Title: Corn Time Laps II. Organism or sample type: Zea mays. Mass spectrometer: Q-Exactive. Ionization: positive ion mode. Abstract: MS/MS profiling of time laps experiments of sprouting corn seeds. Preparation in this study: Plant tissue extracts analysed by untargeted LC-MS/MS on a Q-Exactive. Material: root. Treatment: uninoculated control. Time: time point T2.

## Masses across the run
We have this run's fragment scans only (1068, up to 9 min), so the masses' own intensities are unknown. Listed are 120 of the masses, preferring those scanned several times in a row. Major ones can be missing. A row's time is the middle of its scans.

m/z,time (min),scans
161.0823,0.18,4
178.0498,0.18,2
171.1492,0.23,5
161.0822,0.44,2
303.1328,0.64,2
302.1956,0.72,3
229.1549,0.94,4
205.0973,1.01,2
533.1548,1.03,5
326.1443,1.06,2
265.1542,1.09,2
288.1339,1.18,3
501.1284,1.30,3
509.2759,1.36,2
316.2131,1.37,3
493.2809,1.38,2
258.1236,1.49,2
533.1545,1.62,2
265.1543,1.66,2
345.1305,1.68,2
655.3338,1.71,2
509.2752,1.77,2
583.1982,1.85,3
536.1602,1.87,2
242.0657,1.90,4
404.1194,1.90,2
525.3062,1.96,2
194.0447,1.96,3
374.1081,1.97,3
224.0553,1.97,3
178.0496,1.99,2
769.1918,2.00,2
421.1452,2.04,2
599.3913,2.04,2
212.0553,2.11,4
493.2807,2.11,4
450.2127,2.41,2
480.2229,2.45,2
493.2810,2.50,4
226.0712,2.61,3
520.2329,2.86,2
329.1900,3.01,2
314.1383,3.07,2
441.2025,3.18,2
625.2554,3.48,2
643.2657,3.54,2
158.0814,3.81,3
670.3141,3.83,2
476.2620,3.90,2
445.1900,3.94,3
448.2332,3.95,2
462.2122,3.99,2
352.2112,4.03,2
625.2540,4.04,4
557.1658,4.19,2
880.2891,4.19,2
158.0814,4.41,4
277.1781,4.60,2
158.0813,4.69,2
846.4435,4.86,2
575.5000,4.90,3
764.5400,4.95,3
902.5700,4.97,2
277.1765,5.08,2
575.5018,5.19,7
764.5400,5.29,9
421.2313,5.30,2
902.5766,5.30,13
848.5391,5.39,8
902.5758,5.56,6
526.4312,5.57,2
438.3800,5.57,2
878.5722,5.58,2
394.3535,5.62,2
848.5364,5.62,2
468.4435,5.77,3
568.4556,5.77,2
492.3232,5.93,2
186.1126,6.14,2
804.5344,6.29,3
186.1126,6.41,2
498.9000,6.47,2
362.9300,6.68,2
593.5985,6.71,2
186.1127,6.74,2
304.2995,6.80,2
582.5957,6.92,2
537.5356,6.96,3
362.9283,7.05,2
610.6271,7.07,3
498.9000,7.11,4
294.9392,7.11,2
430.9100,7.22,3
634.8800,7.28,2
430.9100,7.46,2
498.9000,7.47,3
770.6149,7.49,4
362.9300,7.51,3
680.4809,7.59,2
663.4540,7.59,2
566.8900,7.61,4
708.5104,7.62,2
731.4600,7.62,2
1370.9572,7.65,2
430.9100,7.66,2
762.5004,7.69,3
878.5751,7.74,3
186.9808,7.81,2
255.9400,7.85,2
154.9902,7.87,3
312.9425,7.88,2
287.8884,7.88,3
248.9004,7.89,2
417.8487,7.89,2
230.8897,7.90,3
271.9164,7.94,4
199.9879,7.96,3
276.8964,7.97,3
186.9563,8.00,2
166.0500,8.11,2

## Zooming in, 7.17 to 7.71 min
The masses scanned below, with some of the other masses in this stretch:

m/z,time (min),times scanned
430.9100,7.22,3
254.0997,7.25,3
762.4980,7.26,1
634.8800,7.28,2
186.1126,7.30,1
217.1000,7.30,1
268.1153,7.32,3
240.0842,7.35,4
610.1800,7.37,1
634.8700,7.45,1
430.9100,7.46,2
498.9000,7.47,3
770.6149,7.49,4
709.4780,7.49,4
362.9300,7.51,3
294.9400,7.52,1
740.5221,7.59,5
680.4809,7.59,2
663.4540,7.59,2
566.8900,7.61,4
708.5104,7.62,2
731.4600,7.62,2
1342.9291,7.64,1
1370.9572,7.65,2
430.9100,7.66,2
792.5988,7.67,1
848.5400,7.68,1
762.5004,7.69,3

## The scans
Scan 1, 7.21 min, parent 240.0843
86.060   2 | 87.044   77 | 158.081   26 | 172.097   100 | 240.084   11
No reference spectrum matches. Candidate ion formulas, none certain: C9H15NNaO5+, score 0.18. Low-mass fragments fit 87.044 C4H7O2+.

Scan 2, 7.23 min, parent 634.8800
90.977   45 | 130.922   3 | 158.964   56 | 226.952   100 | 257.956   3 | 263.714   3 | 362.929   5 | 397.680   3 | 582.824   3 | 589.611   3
Reads as salt cluster ion.

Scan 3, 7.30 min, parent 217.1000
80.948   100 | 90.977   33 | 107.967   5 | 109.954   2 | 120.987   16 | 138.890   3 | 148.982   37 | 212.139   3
Reads as inorganic or metal-containing ion.

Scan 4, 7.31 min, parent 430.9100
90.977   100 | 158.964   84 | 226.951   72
Reads as salt cluster ion.

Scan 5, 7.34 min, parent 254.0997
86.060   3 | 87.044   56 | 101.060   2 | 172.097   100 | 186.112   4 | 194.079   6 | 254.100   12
Fragment formulas: 172.097 C8H14NO3+, 87.044 C4H7O2+. [M+Na]+ of C10H17NO5; best candidate, uncertain: 2-[acetyl(2-acetyloxyethyl)amino]ethyl acetate, CC(=O)OCCN(CCOC(C)=O)C(C)=O. Class: Carboxylic acids and derivatives.
Possible structures for C10H17NO5 [M+Na]+ (probability): 2-[acetyl(2-acetyloxyethyl)amino]ethyl acetate, CC(=O)OCCN(CCOC(C)=O)C(C)=O 65%; other 35%

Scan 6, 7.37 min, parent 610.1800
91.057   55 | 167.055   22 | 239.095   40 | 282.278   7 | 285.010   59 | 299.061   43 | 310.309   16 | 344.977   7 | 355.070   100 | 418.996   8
Reads as siloxane background ion.

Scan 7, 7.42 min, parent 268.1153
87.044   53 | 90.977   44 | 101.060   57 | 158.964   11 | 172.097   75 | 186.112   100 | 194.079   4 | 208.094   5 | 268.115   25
Ion C11H19NNaO5+, likely [M+Na]+ of C11H19NO5; structure open. Class: Carboxylic acids and derivatives. This ion alone may not settle the call.

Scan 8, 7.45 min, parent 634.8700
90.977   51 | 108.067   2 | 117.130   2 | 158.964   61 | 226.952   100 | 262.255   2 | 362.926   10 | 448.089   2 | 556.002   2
Reads as inorganic or metal-containing ion.

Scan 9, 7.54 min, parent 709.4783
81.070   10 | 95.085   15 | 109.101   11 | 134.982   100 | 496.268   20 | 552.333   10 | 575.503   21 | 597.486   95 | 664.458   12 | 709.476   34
Assigned product ions: 134.982 CH5NaO4P+, 109.101 C8H13+, 95.085 C7H11+, 81.070 C6H9+. Ion C38H71NaO8P+, likely [M+Na]+ of C38H71O8P; structure open. Class: Glycerophospholipids.

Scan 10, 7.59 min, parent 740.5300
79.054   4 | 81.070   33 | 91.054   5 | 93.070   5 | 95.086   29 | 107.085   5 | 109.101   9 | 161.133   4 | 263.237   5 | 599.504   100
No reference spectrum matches. Candidate ion formulas, none certain: C41H74NO10+, score 0.64. If C41H74NO10+: assigned ions: 599.504 C39H67O4+, 95.086 C7H11+, 81.070 C6H9+.

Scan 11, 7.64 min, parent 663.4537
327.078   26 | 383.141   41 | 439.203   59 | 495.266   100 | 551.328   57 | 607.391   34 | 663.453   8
Assigned product ions: 495.266 C30H40O4P+, 439.203 C26H32O4P+. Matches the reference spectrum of Tris(2,4-di-tert-butylphenyl)phosphate. Formula C42H63O4P, ion [M+H]+, structure CC(C)(C)c1ccc(OP(=O)(Oc2ccc(C(C)(C)C)cc2C(C)(C)C)Oc2ccc(C(C)(C)C)cc2C(C)(C)C)c(C(C)(C)C)c1.

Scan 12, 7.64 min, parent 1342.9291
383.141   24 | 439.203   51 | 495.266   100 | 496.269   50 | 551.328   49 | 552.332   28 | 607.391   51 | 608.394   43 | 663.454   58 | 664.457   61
Elutes with scan 11, and together they fit one molecule, C42H63O4P, as [M+H]+ there and [2M+NH4]+ here. That would make the ion C84H130NO8P2+.

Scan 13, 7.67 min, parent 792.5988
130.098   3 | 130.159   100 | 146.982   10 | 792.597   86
Tentatively the lipid HexCer 38:2;O3 (C44H83NO9, [M+Na]+). This ion alone may not settle the call.

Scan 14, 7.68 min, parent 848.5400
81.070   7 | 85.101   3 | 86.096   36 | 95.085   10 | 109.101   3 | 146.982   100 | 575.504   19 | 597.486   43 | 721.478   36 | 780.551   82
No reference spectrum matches. No confident formula. Low-mass fragments fit 95.085 C7H11+, 86.096 C5H12N+, 81.070 C6H9+. Often a marker: 86.096 (leucine or isoleucine immonium); isomers are possible.

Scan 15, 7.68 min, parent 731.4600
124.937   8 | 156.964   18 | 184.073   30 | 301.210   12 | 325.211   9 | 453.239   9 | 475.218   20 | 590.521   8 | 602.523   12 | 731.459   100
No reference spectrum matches. No confident formula.

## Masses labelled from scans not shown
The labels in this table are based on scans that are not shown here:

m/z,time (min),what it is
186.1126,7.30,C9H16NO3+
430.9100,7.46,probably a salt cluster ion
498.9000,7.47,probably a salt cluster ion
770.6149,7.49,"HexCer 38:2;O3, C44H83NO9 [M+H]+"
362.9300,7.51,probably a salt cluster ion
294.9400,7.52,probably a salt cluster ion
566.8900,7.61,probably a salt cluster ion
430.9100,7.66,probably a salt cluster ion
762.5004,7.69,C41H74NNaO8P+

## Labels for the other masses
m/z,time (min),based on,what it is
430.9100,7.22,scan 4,probably a salt cluster ion
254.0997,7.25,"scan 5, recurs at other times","tentatively 2-[acetyl(2-acetyloxyethyl)amino]ethyl acetate, C10H17NO5 [M+Na]+, usually a lab contaminant (perhaps background, or a peak's tail)"
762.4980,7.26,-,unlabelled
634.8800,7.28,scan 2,probably a salt cluster ion
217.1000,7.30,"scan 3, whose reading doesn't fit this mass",unlabelled
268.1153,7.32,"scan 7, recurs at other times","probably C11H19NO5 [M+Na]+ (perhaps background, or a peak's tail)"
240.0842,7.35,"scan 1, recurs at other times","unlabelled (perhaps background, or a peak's tail)"
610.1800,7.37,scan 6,probably a siloxane background ion
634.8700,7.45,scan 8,probably an inorganic or metal-containing ion
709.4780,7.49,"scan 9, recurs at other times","probably C38H71O8P [M+Na]+ (perhaps background, or a peak's tail)"
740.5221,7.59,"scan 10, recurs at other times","unlabelled (perhaps background, or a peak's tail)"
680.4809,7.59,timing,"probably [M+NH4]+ of the molecule that gives 663.4540 (putatively Tris(2,4-di-tert-butylphenyl)phosphate), usually a lab contaminant"
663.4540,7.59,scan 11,"putatively Tris(2,4-di-tert-butylphenyl)phosphate, C42H63O4P [M+H]+, usually a lab contaminant"
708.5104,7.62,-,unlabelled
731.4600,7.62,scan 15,unlabelled
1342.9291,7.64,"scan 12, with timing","probably [2M+NH4]+ of the molecule that gives 663.4540 (putatively Tris(2,4-di-tert-butylphenyl)phosphate), usually a lab contaminant"
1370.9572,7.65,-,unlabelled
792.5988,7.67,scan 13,"tentatively HexCer 38:2;O3, C44H83NO9 [M+Na]+"
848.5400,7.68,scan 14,unlabelled

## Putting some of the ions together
- At 7.59 min, 3 masses probably come from one molecule, putatively Tris(2,4-di-tert-butylphenyl)phosphate (C42H63O4P), usually a lab contaminant: 663.4540 [M+H]+, 680.4809 [M+NH4]+ and 1342.9291 [2M+NH4]+.